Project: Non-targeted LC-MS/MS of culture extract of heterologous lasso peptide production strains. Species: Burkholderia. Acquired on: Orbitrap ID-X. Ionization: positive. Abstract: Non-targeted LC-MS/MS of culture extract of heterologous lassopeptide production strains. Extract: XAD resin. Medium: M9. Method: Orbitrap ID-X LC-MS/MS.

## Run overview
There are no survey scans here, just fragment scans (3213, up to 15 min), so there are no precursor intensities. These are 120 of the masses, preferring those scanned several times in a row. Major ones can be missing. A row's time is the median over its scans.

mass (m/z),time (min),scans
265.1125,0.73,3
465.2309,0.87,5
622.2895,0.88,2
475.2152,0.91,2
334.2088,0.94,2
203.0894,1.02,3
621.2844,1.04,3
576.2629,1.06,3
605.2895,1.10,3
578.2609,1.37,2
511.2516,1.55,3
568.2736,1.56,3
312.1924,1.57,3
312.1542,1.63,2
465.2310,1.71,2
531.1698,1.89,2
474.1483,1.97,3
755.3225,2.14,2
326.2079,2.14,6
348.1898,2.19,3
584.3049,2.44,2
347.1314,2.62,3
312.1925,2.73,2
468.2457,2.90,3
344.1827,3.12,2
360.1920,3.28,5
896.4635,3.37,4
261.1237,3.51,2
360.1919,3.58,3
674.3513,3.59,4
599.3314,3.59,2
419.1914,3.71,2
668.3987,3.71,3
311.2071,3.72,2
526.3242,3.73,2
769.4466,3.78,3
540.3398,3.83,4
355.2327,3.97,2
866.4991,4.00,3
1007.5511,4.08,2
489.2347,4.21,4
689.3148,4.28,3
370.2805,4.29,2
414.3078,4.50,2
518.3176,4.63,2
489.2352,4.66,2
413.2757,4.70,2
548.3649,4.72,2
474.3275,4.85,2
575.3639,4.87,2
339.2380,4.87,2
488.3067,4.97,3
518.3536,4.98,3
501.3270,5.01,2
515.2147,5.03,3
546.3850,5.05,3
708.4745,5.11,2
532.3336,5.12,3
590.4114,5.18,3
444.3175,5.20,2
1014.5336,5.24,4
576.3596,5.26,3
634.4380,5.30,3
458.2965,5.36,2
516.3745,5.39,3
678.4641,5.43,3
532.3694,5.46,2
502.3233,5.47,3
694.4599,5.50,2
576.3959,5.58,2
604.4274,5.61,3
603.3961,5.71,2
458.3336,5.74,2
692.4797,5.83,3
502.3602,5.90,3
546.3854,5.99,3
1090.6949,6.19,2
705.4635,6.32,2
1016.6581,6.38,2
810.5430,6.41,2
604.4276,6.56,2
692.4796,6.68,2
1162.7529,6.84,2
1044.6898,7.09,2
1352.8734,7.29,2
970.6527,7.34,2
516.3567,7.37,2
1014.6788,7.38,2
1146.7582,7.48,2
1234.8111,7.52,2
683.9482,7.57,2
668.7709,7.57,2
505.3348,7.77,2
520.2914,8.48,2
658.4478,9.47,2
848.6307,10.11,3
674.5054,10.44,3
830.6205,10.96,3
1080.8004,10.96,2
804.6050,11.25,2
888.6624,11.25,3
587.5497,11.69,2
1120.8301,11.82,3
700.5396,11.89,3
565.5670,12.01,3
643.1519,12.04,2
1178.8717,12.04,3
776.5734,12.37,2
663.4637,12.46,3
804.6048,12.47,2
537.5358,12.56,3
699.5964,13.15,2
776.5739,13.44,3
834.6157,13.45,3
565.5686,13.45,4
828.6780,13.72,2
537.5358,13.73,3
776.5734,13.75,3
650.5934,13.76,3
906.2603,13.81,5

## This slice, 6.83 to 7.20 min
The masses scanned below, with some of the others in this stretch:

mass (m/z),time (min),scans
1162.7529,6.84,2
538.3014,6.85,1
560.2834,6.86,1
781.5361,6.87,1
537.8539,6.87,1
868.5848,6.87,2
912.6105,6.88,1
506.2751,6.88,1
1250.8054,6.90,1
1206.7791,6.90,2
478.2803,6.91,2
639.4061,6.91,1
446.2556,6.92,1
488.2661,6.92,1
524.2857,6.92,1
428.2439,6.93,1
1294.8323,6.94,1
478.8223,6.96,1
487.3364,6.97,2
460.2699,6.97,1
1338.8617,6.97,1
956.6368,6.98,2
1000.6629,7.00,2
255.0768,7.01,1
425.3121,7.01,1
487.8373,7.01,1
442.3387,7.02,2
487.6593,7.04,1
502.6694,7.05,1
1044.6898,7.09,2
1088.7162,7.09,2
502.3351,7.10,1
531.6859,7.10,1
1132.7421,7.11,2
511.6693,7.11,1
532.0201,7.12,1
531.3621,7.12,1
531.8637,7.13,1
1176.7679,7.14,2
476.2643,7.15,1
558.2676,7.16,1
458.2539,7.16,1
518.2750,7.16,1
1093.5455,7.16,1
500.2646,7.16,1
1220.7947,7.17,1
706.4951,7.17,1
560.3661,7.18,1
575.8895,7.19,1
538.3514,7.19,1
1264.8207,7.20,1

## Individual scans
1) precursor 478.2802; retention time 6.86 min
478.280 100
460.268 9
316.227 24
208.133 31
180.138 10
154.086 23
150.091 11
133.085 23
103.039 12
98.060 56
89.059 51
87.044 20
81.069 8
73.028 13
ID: Peaks explained: 316.227 C20H30NO2+, 208.133 C12H18NO2+, 154.086 C8H12NO2+, 98.060 C5H8NO+. Tentative composition C26H40NO7+.

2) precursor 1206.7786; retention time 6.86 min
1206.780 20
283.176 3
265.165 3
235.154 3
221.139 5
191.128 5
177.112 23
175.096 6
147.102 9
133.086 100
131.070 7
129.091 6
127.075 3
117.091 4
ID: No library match. No confident formula. Low-mass fragments fit 147.102 C7H15O3+, 131.070 C6H11O3+, 129.091 C7H13O2+.

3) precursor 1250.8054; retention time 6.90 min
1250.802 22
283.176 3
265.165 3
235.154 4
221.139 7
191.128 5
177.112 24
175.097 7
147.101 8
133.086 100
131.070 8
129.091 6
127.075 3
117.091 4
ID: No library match. No confident formula. Low-mass fragments fit 147.101 C7H15O3+, 131.070 C6H11O3+, 129.091 C7H13O2+.

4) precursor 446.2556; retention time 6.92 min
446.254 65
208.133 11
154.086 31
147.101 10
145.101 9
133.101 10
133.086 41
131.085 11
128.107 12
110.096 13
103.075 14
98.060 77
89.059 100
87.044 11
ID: Assigned ions: 208.133 C12H18NO2+, 154.086 C8H12NO2+, 128.107 C7H14NO+, 110.096 C7H12N+, 103.075 C5H11O2+, 98.060 C5H8NO+. Composition C25H36NO6+; not identified further.

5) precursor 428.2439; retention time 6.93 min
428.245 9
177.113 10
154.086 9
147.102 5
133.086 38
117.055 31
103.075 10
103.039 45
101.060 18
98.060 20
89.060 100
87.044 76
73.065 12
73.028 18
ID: Composition C25H34NO5+; not identified further. A better scan would help confirm this.

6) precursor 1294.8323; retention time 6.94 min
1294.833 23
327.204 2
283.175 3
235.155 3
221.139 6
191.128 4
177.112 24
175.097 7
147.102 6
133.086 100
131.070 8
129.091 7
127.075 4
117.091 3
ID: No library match. No confident formula. Low-mass fragments fit 147.102 C7H15O3+, 131.070 C6H11O3+, 129.091 C7H13O2+.

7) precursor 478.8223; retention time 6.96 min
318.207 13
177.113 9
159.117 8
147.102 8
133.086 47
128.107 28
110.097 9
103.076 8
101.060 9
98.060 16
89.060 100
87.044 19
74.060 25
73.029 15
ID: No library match. No confident formula. Low-mass fragments fit 128.107 C7H14NO+, 98.060 C5H8NO+, 89.060 C4H9O2+, 87.044 C4H7O2+, 74.060 C3H8NO+. Often a marker: 89.060 (polyethylene glycol unit); isomers are possible.

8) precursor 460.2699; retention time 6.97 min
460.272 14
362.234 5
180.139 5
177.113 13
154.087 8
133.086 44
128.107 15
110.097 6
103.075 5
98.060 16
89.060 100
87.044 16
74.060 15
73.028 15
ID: Composition C26H38NO6+; not identified further.

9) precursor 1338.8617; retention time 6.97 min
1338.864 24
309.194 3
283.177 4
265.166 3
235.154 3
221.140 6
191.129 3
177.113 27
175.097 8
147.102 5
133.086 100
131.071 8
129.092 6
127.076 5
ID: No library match. No confident formula. Low-mass fragments fit 147.102 C7H15O3+, 131.071 C6H11O3+, 129.092 C7H13O2+, 127.076 C7H11O2+.

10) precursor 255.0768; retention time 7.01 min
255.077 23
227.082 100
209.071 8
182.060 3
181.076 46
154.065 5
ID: Ion C14H11N2O3+, likely [M+H]+ of C14H10N2O3; structure open.
Possible structures for C14H10N2O3 [M+H]+ (probability):
9H-Pyrido(3,4-b)indole-3-carboxylic acid, 1-acetyl-, CC(=O)c1nc(C(=O)O)cc2c1[nH]c1ccccc12, p=0.15
O=C(O)c1cc2c([nH]c3ccccc32)c(C=CO)n1 (in silico), p=0.05
5-methyl-4-oxo-1H-1,10-phenanthroline-2-carboxylic acid, Cc1cc2cccnc2c2[nH]c(C(=O)O)cc(=O)c12, p=0.03
none of these, p=0.77

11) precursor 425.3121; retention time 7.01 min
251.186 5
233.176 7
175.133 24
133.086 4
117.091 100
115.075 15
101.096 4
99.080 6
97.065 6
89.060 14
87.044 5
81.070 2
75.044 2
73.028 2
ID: Assigned ions: 233.176 C12H25O4+, 175.133 C9H19O3+, 117.091 C6H13O2+, 115.075 C6H11O2+, 97.065 C6H9O+, 89.060 C4H9O2+. [M+H]+ of C21H44O8; best candidate, uncertain: PPG (7), CC(O)COC(C)COC(C)COC(C)COC(C)COC(C)COC(C)CO. Class: Organooxygen compounds.
Possible structures for C21H44O8 [M+H]+ (probability):
PPG (7), CC(O)COC(C)COC(C)COC(C)COC(C)COC(C)COC(C)CO, p=0.68
CC(O)COCC(C)OCC(C)OCC(C)OCC(C)OCC(C)OCC(C)O, p=0.07
OCCCOCCCOCCCOCCCOCCCOCCCOCCCO, p=0.06
none of these, p=0.19

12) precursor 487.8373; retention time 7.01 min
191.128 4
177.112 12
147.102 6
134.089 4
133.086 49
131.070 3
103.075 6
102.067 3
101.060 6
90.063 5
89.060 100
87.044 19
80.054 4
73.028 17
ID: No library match. No confident formula. Low-mass fragments fit 147.102 C7H15O3+, 101.060 C5H9O2+, 89.060 C4H9O2+, 87.044 C4H7O2+, 73.028 C3H5O2+. Often a marker: 89.060 (polyethylene glycol unit); isomers are possible.

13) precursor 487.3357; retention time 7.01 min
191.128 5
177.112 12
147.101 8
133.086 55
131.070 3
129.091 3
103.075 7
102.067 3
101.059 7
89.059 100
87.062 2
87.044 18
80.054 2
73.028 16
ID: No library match. No confident formula. Low-mass fragments fit 147.101 C7H15O3+, 101.059 C5H9O2+, 89.059 C4H9O2+, 87.044 C4H7O2+, 73.028 C3H5O2+. Often a marker: 89.059 (polyethylene glycol unit); isomers are possible.

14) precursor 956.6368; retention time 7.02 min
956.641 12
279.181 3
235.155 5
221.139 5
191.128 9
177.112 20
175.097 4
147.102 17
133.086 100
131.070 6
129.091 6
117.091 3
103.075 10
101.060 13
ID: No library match. No confident formula. Low-mass fragments fit 147.102 C7H15O3+, 131.070 C6H11O3+, 129.091 C7H13O2+, 103.075 C5H11O2+, 101.060 C5H9O2+.

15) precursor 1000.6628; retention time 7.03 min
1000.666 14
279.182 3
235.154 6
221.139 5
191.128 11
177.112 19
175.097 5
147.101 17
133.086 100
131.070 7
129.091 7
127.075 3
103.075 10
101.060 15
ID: Assigned ions: 147.101 C7H15O3+, 101.060 C5H9O2+. Tentative composition C46H98NO21+.

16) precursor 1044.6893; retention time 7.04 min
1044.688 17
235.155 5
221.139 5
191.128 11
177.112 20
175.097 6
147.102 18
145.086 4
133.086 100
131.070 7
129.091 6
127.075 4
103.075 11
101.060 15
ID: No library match. No confident formula. Low-mass fragments fit 147.102 C7H15O3+, 131.070 C6H11O3+, 129.091 C7H13O2+, 103.075 C5H11O2+, 101.060 C5H9O2+.

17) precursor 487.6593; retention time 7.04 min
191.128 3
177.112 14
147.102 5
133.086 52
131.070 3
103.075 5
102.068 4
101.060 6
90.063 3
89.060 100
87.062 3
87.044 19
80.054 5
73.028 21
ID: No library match. No confident formula. Low-mass fragments fit 101.060 C5H9O2+, 89.060 C4H9O2+, 87.044 C4H7O2+, 73.028 C3H5O2+. Often a marker: 89.060 (polyethylene glycol unit); isomers are possible.

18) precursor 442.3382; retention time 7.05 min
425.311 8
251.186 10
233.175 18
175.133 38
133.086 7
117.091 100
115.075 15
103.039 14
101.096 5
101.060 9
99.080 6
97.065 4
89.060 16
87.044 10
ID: Elutes with scan 11, and the two masses fit one molecule, C21H44O8, as [M+H]+ there and [M+NH4]+ here. Likely PPG (7), CC(O)COC(C)COC(C)COC(C)COC(C)COC(C)COC(C)CO (C21H44O8, [M+NH4]+). Class: Organooxygen compounds.
Possible structures for C21H44O8 [M+NH4]+ (probability):
PPG (7), CC(O)COC(C)COC(C)COC(C)COC(C)COC(C)COC(C)CO, p=0.74
CC(O)COCC(C)OCC(C)OCC(C)OCC(C)OCC(C)OCC(C)O, p=0.04
none of these, p=0.22

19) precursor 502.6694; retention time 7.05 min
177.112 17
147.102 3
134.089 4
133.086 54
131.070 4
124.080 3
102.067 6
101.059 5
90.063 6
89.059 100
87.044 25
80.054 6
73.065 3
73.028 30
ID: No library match. No confident formula. Low-mass fragments fit 89.059 C4H9O2+, 87.044 C4H7O2+, 73.028 C3H5O2+. Often a marker: 89.059 (polyethylene glycol unit); isomers are possible.

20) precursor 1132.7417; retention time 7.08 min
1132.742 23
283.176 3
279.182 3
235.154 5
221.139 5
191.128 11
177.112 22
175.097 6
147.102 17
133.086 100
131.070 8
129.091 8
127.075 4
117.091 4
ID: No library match. No confident formula. Low-mass fragments fit 147.102 C7H15O3+, 131.070 C6H11O3+, 129.091 C7H13O2+.

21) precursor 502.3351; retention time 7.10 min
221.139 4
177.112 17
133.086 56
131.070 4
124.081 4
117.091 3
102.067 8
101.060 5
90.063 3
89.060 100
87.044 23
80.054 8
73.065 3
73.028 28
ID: Tentative composition C22H44N7O6+. The call may need more than this one scan.

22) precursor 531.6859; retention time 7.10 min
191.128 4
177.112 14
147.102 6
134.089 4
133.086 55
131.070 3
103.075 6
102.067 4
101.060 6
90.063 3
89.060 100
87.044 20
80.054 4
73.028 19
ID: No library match. No confident formula. Low-mass fragments fit 147.102 C7H15O3+, 101.060 C5H9O2+, 89.060 C4H9O2+, 87.044 C4H7O2+, 73.028 C3H5O2+. Often a marker: 89.060 (polyethylene glycol unit); isomers are possible.

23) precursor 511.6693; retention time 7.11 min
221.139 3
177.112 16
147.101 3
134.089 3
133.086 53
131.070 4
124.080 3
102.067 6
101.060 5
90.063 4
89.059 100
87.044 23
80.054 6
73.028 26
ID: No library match. No confident formula. Low-mass fragments fit 89.059 C4H9O2+, 87.044 C4H7O2+, 73.028 C3H5O2+. Often a marker: 89.059 (polyethylene glycol unit); isomers are possible.

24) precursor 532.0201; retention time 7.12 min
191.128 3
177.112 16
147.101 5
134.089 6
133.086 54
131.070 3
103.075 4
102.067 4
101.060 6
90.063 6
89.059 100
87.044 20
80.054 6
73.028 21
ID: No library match. No confident formula. Low-mass fragments fit 101.060 C5H9O2+, 89.059 C4H9O2+, 87.044 C4H7O2+, 73.028 C3H5O2+. Often a marker: 89.059 (polyethylene glycol unit); isomers are possible.

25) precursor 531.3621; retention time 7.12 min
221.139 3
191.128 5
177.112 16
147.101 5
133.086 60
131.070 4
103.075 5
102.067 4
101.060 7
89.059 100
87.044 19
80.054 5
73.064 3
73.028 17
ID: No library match. No confident formula. Low-mass fragments fit 147.101 C7H15O3+, 101.060 C5H9O2+, 89.059 C4H9O2+, 87.044 C4H7O2+, 73.028 C3H5O2+. Often a marker: 89.059 (polyethylene glycol unit); isomers are possible.

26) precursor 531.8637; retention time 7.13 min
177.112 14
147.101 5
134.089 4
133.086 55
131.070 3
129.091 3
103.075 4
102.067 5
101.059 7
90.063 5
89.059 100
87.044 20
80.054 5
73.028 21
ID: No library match. No confident formula. Low-mass fragments fit 101.059 C5H9O2+, 89.059 C4H9O2+, 87.044 C4H7O2+, 73.028 C3H5O2+. Often a marker: 89.059 (polyethylene glycol unit); isomers are possible.

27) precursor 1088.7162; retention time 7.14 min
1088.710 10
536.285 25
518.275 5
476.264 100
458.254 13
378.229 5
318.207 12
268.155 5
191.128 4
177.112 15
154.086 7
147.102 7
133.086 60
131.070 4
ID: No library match. No confident formula. Low-mass fragments fit 154.086 C8H12NO2+, 147.102 C7H15O3+.

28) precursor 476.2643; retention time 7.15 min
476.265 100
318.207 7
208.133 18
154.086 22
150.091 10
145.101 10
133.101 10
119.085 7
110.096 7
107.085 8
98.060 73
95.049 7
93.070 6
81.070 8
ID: Composition C26H38NO7+; not identified further.

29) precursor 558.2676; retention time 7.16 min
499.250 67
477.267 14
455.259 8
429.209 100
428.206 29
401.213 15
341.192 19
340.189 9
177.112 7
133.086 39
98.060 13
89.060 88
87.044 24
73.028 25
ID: Ion C28H41NNaO9+, likely [M+Na]+ of C28H41NO9; structure open. A better scan would help confirm this.
Possible structures for C28H41NO9 [M+Na]+ (probability):
Thailanstatin A, CC(=O)OC(C)C=CC(=O)NC1CC(C)C(CC=C(C)C=CC2OC(CC(=O)O)CC3(CO3)C2O)OC1C, p=0.19
CC(=O)OC(C)C=CC(=O)NC1CCC(CC=C(C)C=CC2OC(CC(=O)CO)CC3(CO3)C2O)OC1C, p=0.04
CC(=O)OC(C)C=CC(=O)NC1CC(C)C(CC=C(C)C=CC2CC3(CO3)CC(O)(CC(=O)O)O2)OC1C, p=0.04
none of these, p=0.73

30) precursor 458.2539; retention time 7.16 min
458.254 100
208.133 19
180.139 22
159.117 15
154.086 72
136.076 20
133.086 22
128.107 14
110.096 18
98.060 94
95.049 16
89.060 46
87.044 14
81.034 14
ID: Composition C26H36NO6+; not identified further. May be an in-source fragment.

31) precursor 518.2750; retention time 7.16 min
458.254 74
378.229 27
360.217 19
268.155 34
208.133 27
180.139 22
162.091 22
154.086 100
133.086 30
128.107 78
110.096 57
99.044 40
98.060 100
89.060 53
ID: Tentatively Thailanstatin A, CC(=O)OC(C)C=CC(=O)NC1CC(C)C(CC=C(C)C=CC2OC(CC(=O)O)CC3(CO3)C2O)OC1C or a related isomer (C28H41NO9, [M+H-H2O]+).
Possible structures for C28H41NO9 [M+H-H2O]+ (probability):
Thailanstatin A, CC(=O)OC(C)C=CC(=O)NC1CC(C)C(CC=C(C)C=CC2OC(CC(=O)O)CC3(CO3)C2O)OC1C, p=0.37
CC(=O)OC(C)C=CC(=O)NC1CC(C)C(CC=C(C)C=CC2CC3(CO3)CC(O)(CC(=O)O)O2)OC1C, p=0.06
none of these, p=0.57

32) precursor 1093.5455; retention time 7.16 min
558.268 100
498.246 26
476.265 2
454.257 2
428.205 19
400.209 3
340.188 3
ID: Appears at about the same time as scan 31, and together they fit one molecule, C28H41NO9, as [M+H-H2O]+ there and [2M+Na]+ here. The ion is then C56H82N2NaO18+.

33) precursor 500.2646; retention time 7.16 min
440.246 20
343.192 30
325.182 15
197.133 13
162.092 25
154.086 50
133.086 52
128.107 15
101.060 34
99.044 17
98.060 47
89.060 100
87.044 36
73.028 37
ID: Appears at about the same time as scan 31, and together they fit one molecule, C28H41NO9, as [M+H-H2O]+ there and [M+H-2H2O]+ here. That would make the ion C28H38NO7+.

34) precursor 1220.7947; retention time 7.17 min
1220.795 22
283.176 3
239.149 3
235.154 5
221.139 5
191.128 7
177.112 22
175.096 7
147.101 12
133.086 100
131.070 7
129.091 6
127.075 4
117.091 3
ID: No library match. No confident formula. Low-mass fragments fit 147.101 C7H15O3+, 131.070 C6H11O3+, 129.091 C7H13O2+.

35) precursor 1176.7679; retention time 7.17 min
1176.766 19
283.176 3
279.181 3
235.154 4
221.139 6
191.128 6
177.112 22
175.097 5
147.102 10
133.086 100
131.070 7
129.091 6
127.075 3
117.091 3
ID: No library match. No confident formula. Low-mass fragments fit 147.102 C7H15O3+, 131.070 C6H11O3+, 129.091 C7H13O2+.

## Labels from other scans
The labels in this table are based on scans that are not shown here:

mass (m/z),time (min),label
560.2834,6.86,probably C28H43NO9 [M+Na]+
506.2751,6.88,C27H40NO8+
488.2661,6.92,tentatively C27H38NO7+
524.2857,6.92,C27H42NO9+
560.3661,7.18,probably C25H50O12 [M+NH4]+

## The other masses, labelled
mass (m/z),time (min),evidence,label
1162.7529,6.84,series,"likely an ethoxylated polymer, in a series with steps of C2H4O"
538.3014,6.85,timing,probably [M+H]+ of the molecule that gives 560.2834 (C28H43NO9)
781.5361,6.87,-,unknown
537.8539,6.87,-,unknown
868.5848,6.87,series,"likely an ethoxylated polymer, in a series with steps of C2H4O"
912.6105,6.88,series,"likely an ethoxylated polymer, in a series with steps of C2H4O"
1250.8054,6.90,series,"likely an ethoxylated polymer, in a series with steps of C2H4O"
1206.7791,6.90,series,"likely an ethoxylated polymer, in a series with steps of C2H4O"
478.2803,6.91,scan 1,tentatively C26H40NO7+
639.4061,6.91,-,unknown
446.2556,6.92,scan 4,C25H36NO6+
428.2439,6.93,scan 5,probably C25H34NO5+
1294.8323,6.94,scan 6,unknown
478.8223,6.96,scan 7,unknown
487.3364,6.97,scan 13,unknown
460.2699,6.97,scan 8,C26H38NO6+
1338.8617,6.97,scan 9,unknown
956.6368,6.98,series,"likely an ethoxylated polymer, in a series with steps of C2H4O"
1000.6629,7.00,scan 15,"tentatively C46H98NO21+, in a PEG-type series, so probably a contaminant"
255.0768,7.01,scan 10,probably C14H10N2O3 [M+H]+
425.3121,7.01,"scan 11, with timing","probably [M+H]+ of the molecule that gives 442.3387 (likely PPG (7)), usually a lab contaminant"
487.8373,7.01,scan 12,unknown
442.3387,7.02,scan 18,"likely PPG (7), C21H44O8 [M+NH4]+, usually a lab contaminant"
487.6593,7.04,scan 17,unknown
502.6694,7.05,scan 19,unknown
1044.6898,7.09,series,"likely an ethoxylated polymer, in a series with steps of C2H4O"
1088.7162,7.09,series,"likely an ethoxylated polymer, in a series with steps of C2H4O"
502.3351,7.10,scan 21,tentatively C22H44N7O6+
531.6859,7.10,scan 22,unknown
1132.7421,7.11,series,"likely an ethoxylated polymer, in a series with steps of C2H4O"
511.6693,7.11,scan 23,unknown
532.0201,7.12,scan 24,unknown
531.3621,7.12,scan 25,unknown
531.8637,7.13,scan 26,unknown
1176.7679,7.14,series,"likely an ethoxylated polymer, in a series with steps of C2H4O"
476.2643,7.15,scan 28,C26H38NO7+
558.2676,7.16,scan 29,probably C28H41NO9 [M+Na]+
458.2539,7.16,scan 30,C26H36NO6+
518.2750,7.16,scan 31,"tentatively Thailanstatin A or an isomer, C28H41NO9 [M+H-H2O]+"
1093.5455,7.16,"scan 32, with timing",probably [2M+Na]+ of the molecule that gives 518.2750 (tentatively Thailanstatin A or an isomer)
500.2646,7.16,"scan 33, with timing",probably [M+H-2H2O]+ of the molecule that gives 518.2750 (tentatively Thailanstatin A or an isomer)
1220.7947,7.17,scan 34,unknown
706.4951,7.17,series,"likely an ethoxylated polymer, in a series with steps of C2H4O"
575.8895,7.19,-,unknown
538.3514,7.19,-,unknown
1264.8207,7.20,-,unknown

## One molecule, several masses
- At 6.86 min, 2 masses probably come from one molecule, C28H43NO9: 560.2834 [M+Na]+ and 538.3014 [M+H]+.
- At 7.02 min, 2 masses probably come from one molecule, likely PPG (7) (C21H44O8), usually a lab contaminant: 442.3387 [M+NH4]+ and 425.3121 [M+H]+.
- At 7.16 min, 3 masses probably come from one molecule, tentatively Thailanstatin A or an isomer (C28H41NO9): 518.2750 [M+H-H2O]+, 500.2646 [M+H-2H2O]+ and 1093.5455 [2M+Na]+.